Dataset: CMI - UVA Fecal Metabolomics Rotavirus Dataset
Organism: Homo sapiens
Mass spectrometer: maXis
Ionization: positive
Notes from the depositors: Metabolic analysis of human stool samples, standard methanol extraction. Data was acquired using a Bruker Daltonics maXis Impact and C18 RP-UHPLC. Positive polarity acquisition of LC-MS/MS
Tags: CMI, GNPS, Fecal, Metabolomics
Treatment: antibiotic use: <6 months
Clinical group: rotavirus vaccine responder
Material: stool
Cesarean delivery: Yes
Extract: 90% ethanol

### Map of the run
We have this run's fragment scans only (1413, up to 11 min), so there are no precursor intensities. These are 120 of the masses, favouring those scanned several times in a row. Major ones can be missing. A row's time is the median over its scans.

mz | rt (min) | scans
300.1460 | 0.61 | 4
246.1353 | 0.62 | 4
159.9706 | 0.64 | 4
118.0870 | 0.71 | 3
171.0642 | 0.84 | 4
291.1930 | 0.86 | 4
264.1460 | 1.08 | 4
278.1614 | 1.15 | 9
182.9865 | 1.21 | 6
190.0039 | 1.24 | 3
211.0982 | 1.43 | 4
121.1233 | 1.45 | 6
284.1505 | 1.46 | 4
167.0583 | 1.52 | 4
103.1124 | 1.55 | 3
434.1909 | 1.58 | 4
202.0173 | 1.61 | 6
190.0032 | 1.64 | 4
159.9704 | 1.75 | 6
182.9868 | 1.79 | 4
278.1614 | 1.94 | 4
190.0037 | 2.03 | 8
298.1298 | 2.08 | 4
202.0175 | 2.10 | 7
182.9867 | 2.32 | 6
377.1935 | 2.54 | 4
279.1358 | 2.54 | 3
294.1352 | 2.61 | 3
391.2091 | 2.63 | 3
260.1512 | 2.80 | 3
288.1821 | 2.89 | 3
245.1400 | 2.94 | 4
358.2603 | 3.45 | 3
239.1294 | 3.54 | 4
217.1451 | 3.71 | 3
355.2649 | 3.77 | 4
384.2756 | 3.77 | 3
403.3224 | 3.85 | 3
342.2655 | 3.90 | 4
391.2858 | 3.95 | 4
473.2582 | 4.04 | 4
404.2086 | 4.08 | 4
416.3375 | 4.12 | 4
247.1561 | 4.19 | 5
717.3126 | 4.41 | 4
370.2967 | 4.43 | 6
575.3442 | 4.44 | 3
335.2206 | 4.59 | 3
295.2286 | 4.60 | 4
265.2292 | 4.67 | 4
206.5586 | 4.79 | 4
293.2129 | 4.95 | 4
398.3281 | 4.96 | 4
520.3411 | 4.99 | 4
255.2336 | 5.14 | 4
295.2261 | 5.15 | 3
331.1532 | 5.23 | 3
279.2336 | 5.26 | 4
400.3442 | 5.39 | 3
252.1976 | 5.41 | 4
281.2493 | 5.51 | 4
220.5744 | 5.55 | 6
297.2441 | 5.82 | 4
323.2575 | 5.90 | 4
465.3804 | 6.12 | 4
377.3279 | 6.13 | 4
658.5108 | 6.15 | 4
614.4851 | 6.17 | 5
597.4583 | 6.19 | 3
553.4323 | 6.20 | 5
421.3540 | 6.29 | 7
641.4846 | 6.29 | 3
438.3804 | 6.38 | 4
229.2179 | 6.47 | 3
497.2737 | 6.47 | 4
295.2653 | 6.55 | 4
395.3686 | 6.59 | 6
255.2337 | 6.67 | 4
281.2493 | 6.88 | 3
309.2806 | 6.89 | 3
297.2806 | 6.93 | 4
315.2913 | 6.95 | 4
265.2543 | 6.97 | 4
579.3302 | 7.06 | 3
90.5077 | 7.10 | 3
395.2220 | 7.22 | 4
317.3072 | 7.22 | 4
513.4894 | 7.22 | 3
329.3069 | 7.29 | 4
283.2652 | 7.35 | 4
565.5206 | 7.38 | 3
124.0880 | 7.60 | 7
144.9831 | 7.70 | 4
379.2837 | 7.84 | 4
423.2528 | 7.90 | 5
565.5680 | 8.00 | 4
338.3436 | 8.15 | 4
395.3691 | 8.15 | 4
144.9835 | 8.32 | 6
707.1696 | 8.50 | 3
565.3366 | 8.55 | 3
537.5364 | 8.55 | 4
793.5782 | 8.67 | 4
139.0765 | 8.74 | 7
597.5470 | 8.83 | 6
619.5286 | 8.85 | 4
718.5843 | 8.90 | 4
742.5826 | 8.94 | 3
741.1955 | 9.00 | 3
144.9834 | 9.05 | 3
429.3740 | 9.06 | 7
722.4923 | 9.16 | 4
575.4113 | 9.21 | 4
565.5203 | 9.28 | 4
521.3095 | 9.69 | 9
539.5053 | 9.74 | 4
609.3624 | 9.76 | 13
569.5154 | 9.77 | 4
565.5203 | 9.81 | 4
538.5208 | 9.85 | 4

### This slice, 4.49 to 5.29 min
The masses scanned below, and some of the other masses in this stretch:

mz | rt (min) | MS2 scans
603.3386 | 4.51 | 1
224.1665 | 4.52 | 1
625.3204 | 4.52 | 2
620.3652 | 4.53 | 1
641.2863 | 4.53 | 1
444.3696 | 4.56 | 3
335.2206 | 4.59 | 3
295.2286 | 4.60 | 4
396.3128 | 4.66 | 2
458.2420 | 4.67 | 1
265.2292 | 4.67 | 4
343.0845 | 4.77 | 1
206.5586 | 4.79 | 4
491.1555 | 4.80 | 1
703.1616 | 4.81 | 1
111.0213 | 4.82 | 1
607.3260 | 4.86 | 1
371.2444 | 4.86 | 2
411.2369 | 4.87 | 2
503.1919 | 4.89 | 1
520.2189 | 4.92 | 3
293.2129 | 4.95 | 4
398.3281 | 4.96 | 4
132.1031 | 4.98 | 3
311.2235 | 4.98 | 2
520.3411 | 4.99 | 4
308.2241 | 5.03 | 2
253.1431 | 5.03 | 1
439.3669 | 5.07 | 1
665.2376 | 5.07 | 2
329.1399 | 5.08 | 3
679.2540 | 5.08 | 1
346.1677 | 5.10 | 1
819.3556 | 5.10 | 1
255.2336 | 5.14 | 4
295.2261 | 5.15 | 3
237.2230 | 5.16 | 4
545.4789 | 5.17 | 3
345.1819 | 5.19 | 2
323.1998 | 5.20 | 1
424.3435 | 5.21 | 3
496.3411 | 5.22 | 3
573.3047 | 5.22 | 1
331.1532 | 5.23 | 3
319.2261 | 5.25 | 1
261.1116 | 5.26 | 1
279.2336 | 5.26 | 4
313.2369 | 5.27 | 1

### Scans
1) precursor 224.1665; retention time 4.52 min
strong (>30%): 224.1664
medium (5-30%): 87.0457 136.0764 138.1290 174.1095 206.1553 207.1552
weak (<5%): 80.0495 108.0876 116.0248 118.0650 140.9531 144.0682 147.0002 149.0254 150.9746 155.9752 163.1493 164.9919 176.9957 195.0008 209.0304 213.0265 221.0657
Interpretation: Ion formula probably C13H22NO2+.
Annotated peaks: 224.1664 precursor; 206.1553 C13H20NO+; 163.1493 C12H19+; 138.1290 C9H16N+; 136.0764 C8H10NO+; 118.0650 C8H8N+; 87.0457 C4H7O2+; 80.0495 C5H6N+

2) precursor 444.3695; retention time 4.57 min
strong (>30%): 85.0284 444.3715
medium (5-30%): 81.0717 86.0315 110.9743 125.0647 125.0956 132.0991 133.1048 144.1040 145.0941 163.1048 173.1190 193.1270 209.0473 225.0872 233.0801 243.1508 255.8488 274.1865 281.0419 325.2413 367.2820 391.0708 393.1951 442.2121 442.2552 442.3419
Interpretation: acylcarnitine; CAR 18:0;O; C25H49NO5; [M+H]+.
Annotated peaks: 444.3715 precursor; 173.1190 C9H17O3+; 144.1040 C7H14NO2+; 85.0284 C4H5O2+; 81.0717 C6H9+

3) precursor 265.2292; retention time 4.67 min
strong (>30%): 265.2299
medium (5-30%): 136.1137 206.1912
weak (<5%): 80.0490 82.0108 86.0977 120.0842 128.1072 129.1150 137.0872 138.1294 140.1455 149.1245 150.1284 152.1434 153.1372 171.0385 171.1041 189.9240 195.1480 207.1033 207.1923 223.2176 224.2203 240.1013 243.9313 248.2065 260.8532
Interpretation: Ion formula probably C16H29N2O+.
Annotated peaks: 265.2299 precursor; 223.2176 C14H27N2+; 206.1912 C14H24N+; 152.1434 C10H18N+; 150.1284 C10H16N+; 140.1455 C9H18N+; 138.1294 C9H16N+; 136.1137 C9H14N+; 128.1072 C7H14NO+; 86.0977 C5H12N+; 80.0490 C5H6N+

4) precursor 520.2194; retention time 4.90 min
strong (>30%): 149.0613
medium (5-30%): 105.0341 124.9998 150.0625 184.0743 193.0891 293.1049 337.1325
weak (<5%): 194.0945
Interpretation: Ion C26H34NO10+, likely [M+NH4]+ of C26H30O10; structure open.
Annotated peaks: 337.1325 C17H21O7+; 293.1049 C15H17O6+; 149.0613 C9H9O2+; 105.0341 C7H5O+
Chance of each structure for C26H30O10 [M+NH4]+: O=C(CCC(=O)OCCOCCOC(=O)c1ccccc1)OCCOCCOC(=O)c1ccccc1 (in silico) (0.23); not listed (0.77)

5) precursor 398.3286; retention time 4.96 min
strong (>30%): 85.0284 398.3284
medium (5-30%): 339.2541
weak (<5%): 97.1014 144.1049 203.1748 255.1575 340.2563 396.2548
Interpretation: Ion C23H44NO4+, likely [M]+ of C23H44NO4; structure open.
Annotated peaks: 398.3284 precursor; 339.2541 C20H35O4+; 97.1014 C7H13+; 85.0284 C4H5O2+

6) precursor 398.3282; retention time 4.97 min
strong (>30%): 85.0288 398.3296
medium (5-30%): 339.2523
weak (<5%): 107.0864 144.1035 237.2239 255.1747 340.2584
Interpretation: acylcarnitine; CAR 16:1; C23H43NO4; [M+H]+.
Annotated peaks: 398.3296 precursor; 144.1035 C7H14NO2+; 85.0288 C4H5O2+

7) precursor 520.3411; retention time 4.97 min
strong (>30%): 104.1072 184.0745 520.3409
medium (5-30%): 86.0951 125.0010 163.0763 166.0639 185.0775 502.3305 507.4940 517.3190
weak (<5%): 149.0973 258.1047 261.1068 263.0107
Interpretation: Fragments are those of a lysophosphatidylcholine. Mass fits LPC 18:2, C26H50NO7P, as [M+H]+.
Annotated peaks: 520.3409 precursor; 502.3305 C26H49NO6P+; 184.0745 C5H15NO4P+; 166.0639 C5H13NO3P+; 163.0763 C10H11O2+; 125.0010 C2H6O4P+; 104.1072 C5H14NO+

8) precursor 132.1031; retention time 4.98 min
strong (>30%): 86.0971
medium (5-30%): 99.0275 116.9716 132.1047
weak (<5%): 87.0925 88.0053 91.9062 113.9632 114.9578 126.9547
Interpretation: Ion C6H14NO2+, likely [M+H]+ of C6H13NO2; structure open.
Annotated peaks: 86.0971 C5H12N+
Chance of each structure for C6H13NO2 [M+H]+: Isoleucine, CCC(C)C(N)C(=O)O (0.15); Leucine, CC(C)CC(N)C(=O)O (0.05); not listed (0.80)

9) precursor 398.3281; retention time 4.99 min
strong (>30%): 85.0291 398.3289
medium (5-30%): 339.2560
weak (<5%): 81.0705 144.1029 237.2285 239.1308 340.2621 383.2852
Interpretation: Fragments are those of a acylcarnitine. Mass fits CAR 16:1, C23H43NO4, as [M+H]+.
Annotated peaks: 398.3289 precursor; 339.2560 C20H35O4+; 144.1029 C7H14NO2+; 85.0291 C4H5O2+

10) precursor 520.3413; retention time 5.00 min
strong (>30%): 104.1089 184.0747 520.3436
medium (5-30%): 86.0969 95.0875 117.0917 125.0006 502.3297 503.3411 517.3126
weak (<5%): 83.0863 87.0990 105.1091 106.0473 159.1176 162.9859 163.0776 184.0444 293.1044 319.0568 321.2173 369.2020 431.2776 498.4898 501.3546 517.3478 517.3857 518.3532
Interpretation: Fragments are those of a lysophosphatidylcholine. Mass fits LPC 18:2, C26H50NO7P, as [M+H]+. Double-bond position and branching are not determined.
Annotated peaks: 520.3436 precursor; 502.3297 C26H49NO6P+; 431.2776 C26H40O3P+; 184.0747 C5H15NO4P+; 163.0776 C10H11O2+; 159.1176 C12H15+; 125.0006 C2H6O4P+; 117.0917 C6H13O2+; 104.1089 C5H14NO+; 95.0875 C7H11+; 86.0969 C5H12N+

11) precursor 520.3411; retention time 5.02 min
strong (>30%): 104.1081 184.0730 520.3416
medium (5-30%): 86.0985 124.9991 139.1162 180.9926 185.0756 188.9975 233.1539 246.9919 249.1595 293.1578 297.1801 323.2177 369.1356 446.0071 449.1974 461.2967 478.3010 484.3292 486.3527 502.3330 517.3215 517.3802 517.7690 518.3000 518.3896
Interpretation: Fragments are those of a lysophosphatidylcholine. Mass fits LPC 18:2, C26H50NO7P, as [M+H]+.
Annotated peaks: 520.3416 precursor; 502.3330 C26H49NO6P+; 233.1539 C15H21O2+; 188.9975 C6H6O5P+; 104.1081 C5H14NO+

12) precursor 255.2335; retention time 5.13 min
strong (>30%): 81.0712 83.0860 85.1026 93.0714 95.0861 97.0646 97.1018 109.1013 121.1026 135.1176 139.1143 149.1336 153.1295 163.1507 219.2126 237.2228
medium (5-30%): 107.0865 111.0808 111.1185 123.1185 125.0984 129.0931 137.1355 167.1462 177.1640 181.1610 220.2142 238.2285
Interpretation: Ion formula C16H31O2+; adduct and structure open.
Annotated peaks: 237.2228 C16H29O+; 219.2126 C16H27+; 181.1610 C12H21O+; 177.1640 C13H21+; 153.1295 C10H17O+; 135.1176 C10H15+; 129.0931 C7H13O2+; 123.1185 C9H15+; 121.1026 C9H13+; 111.1185 C8H15+; 111.0808 C7H11O+; 109.1013 C8H13+; 107.0865 C8H11+; 97.1018 C7H13+; 97.0646 C6H9O+; 95.0861 C7H11+; 93.0714 C7H9+; 85.1026 C6H13+; 83.0860 C6H11+; 81.0712 C6H9+

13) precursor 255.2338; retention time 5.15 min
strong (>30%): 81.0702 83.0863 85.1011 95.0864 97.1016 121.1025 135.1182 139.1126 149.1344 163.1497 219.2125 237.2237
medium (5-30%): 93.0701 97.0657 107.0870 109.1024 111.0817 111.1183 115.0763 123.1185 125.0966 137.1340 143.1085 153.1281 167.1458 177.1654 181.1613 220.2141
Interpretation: Ion formula C16H31O2+; adduct and structure open.
Annotated peaks: 237.2237 C16H29O+; 219.2125 C16H27+; 181.1613 C12H21O+; 177.1654 C13H21+; 153.1281 C10H17O+; 143.1085 C8H15O2+; 139.1126 C9H15O+; 137.1340 C10H17+; 135.1182 C10H15+; 125.0966 C8H13O+; 123.1185 C9H15+; 121.1025 C9H13+; 115.0763 C6H11O2+; 111.1183 C8H15+; 111.0817 C7H11O+; 109.1024 C8H13+; 107.0870 C8H11+; 97.1016 C7H13+; 97.0657 C6H9O+; 95.0864 C7H11+; 93.0701 C7H9+; 85.1011 C6H13+; 83.0863 C6H11+; 81.0702 C6H9+

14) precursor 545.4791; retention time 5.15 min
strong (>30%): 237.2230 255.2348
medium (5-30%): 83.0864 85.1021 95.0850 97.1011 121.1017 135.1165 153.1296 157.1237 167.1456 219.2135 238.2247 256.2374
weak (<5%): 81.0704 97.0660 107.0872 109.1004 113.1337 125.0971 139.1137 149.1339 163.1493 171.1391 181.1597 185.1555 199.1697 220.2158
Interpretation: Ion formula C32H65O6+; adduct and structure open. Class: Fatty Acyls.
Annotated peaks: 255.2348 C16H31O2+; 237.2230 C16H29O+; 219.2135 C16H27+; 185.1555 C11H21O2+; 181.1597 C12H21O+; 171.1391 C10H19O2+; 167.1456 C11H19O+; 163.1493 C12H19+; 157.1237 C9H17O2+; 153.1296 C10H17O+; 149.1339 C11H17+; 135.1165 C10H15+; 125.0971 C8H13O+; 121.1017 C9H13+; 97.1011 C7H13+; 95.0850 C7H11+; 85.1021 C6H13+; 83.0864 C6H11+

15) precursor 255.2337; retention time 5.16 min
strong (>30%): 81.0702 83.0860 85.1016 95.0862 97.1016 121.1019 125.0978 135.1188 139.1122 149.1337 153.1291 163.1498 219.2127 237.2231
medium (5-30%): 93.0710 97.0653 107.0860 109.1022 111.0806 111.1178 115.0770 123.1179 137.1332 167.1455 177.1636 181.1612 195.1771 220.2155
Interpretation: Ion formula C16H31O2+; adduct and structure open.
Annotated peaks: 237.2231 C16H29O+; 219.2127 C16H27+; 195.1771 C13H23O+; 181.1612 C12H21O+; 167.1455 C11H19O+; 153.1291 C10H17O+; 139.1122 C9H15O+; 137.1332 C10H17+; 135.1188 C10H15+; 125.0978 C8H13O+; 123.1179 C9H15+; 121.1019 C9H13+; 115.0770 C6H11O2+; 111.1178 C8H15+; 111.0806 C7H11O+; 109.1022 C8H13+; 107.0860 C8H11+; 97.1016 C7H13+; 97.0653 C6H9O+; 95.0862 C7H11+; 93.0710 C7H9+; 85.1016 C6H13+; 83.0860 C6H11+; 81.0702 C6H9+

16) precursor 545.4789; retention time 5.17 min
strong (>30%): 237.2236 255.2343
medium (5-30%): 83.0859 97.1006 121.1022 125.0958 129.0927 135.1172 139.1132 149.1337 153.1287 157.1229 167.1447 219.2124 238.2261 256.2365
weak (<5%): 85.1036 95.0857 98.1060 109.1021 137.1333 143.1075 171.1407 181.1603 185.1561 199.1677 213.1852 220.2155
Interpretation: Ion formula C32H65O6+; adduct and structure open. Class: Fatty Acyls.
Annotated peaks: 255.2343 C16H31O2+; 237.2236 C16H29O+; 219.2124 C16H27+; 213.1852 C13H25O2+; 181.1603 C12H21O+; 167.1447 C11H19O+; 157.1229 C9H17O2+; 153.1287 C10H17O+; 149.1337 C11H17+; 143.1075 C8H15O2+; 139.1132 C9H15O+; 135.1172 C10H15+; 129.0927 C7H13O2+; 125.0958 C8H13O+; 121.1022 C9H13+; 109.1021 C8H13+; 97.1006 C7H13+; 95.0857 C7H11+; 83.0859 C6H11+

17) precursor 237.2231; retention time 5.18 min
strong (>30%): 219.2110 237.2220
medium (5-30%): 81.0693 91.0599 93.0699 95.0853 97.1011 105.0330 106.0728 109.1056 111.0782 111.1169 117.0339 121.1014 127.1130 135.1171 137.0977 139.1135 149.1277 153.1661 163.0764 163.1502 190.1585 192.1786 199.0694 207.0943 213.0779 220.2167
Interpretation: Ion formula C16H29O+; adduct and structure open.
Annotated peaks: 237.2220 precursor; 219.2110 C16H27+; 163.1502 C12H19+; 153.1661 C11H21+; 139.1135 C9H15O+; 137.0977 C9H13O+; 135.1171 C10H15+; 127.1130 C8H15O+; 121.1014 C9H13+; 111.1169 C8H15+; 97.1011 C7H13+; 95.0853 C7H11+; 93.0699 C7H9+; 81.0693 C6H9+

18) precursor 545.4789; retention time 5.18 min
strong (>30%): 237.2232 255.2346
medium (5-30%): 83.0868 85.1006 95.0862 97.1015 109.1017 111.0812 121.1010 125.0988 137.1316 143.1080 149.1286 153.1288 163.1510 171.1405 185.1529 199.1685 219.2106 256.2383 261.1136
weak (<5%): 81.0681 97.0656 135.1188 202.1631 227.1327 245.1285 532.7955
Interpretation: Ion formula C32H65O6+; adduct and structure open.
Annotated peaks: 255.2346 C16H31O2+; 237.2232 C16H29O+; 219.2106 C16H27+; 171.1405 C10H19O2+; 153.1288 C10H17O+; 143.1080 C8H15O2+; 135.1188 C10H15+; 121.1010 C9H13+; 111.0812 C7H11O+; 109.1017 C8H13+; 97.1015 C7H13+; 97.0656 C6H9O+; 95.0862 C7H11+; 85.1006 C6H13+; 83.0868 C6H11+

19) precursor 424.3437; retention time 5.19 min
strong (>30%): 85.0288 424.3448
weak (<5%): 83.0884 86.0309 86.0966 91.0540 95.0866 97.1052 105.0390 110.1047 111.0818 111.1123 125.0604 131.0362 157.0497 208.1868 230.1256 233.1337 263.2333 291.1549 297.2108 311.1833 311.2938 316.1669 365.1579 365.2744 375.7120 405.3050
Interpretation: Ion formula C25H46NO4+; adduct and structure open. Class: Fatty Acyls.
Annotated peaks: 424.3448 precursor; 157.0497 C7H9O4+; 125.0604 C7H9O2+; 111.0818 C7H11O+; 95.0866 C7H11+; 91.0540 C7H7+; 85.0288 C4H5O2+

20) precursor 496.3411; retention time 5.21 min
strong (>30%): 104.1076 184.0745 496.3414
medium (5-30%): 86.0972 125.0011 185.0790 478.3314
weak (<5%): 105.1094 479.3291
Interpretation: Fragments are those of a lysophosphatidylcholine. Mass fits LPC 16:0, C24H50NO7P, as [M+H]+.
Annotated peaks: 496.3414 precursor; 478.3314 C24H49NO6P+; 184.0745 C5H15NO4P+; 125.0011 C2H6O4P+; 104.1076 C5H14NO+; 86.0972 C5H12N+

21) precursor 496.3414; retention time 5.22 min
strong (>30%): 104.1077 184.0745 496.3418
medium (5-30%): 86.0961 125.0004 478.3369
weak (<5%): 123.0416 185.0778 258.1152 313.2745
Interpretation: Level 3: LPC 16:0 | C24H50NO7P | [M+H]+.
Annotated peaks: 496.3418 precursor; 184.0745 C5H15NO4P+; 125.0004 C2H6O4P+; 104.1077 C5H14NO+; 86.0961 C5H12N+

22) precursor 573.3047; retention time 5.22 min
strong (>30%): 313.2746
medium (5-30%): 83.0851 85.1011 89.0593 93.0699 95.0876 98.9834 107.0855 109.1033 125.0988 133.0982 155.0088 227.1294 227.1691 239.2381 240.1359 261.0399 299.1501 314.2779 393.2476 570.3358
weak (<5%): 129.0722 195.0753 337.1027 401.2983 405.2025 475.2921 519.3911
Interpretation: Tentatively the lipid LPI 16:0 (C25H49O12P, [M+H]+).
Annotated peaks: 475.2921 C24H43O9+; 313.2746 C19H37O3+; 299.1501 C15H23O6+; 239.2381 C16H31O+; 227.1294 C12H19O4+; 107.0855 C8H11+; 93.0699 C7H9+; 89.0593 C4H9O2+; 85.1011 C6H13+; 83.0851 C6H11+

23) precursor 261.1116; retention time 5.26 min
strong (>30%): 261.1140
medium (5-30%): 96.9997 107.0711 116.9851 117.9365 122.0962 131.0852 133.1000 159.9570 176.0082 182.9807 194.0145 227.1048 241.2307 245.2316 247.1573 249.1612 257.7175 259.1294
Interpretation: Ion formula probably C13H18NaO4+. A better scan would help confirm this.

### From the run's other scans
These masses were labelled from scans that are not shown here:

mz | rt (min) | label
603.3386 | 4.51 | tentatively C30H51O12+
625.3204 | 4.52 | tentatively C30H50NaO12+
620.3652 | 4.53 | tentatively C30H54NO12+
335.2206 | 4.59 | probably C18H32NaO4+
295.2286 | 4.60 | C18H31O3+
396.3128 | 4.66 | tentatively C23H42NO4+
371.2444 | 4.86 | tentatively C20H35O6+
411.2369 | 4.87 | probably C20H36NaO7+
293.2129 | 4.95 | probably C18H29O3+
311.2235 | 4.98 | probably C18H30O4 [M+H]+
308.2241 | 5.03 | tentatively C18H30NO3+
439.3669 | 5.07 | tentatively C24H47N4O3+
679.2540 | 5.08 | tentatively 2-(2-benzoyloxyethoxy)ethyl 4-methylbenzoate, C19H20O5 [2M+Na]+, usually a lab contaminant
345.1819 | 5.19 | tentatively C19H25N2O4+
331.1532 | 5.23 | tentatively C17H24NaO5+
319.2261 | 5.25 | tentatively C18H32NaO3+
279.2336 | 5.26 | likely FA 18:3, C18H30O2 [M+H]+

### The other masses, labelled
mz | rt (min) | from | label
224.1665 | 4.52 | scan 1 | tentatively C13H22NO2+
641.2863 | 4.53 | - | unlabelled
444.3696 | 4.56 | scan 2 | CAR 18:0;O, C25H49NO5 [M+H]+
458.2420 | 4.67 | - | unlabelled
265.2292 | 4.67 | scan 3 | tentatively C16H29N2O+
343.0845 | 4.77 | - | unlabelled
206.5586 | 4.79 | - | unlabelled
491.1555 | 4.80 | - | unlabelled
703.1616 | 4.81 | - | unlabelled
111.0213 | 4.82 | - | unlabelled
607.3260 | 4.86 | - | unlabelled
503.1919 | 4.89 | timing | probably [M+H]+ of the molecule that gives 520.2189 (C26H30O10)
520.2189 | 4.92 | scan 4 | probably C26H30O10 [M+NH4]+
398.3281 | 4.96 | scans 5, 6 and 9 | CAR 16:1, C23H43NO4 [M+H]+
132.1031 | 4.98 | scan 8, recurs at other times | probably C6H13NO2 [M+H]+ (perhaps background, or a peak's tail)
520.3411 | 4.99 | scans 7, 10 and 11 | LPC 18:2, C26H50NO7P [M+H]+
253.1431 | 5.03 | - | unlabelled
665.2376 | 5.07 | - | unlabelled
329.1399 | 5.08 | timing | probably [M+H]+ of the molecule that gives 679.2540 (tentatively 2-(2-benzoyloxyethoxy)ethyl 4-methylbenzoate), usually a lab contaminant
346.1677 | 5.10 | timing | probably [M+NH4]+ of the molecule that gives 679.2540 (tentatively 2-(2-benzoyloxyethoxy)ethyl 4-methylbenzoate), usually a lab contaminant
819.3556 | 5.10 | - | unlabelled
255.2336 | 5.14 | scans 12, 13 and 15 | C16H31O2+
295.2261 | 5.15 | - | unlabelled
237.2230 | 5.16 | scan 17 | C16H29O+
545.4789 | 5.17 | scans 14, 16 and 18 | C32H65O6+
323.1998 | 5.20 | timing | probably [M+2Na-H]+ of the molecule that gives 279.2336 (likely FA 18:3)
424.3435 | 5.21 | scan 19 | C25H46NO4+
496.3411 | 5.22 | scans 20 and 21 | LPC 16:0, C24H50NO7P [M+H]+
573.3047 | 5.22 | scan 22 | tentatively LPI 16:0, C25H49O12P [M+H]+
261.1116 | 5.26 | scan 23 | tentatively C13H18NaO4+
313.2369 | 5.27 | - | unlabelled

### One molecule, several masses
- At 4.92 min, 2 masses probably come from one molecule, C26H30O10: 520.2189 [M+NH4]+ and 503.1919 [M+H]+.
- At 5.08 min, 3 masses probably come from one molecule, tentatively 2-(2-benzoyloxyethoxy)ethyl 4-methylbenzoate (C19H20O5), usually a lab contaminant: 679.2540 [2M+Na]+, 329.1399 [M+H]+ and 346.1677 [M+NH4]+.
- At 5.26 min, 2 masses probably come from one molecule, likely FA 18:3 (C18H30O2): 279.2336 [M+H]+ and 323.1998 [M+2Na-H]+.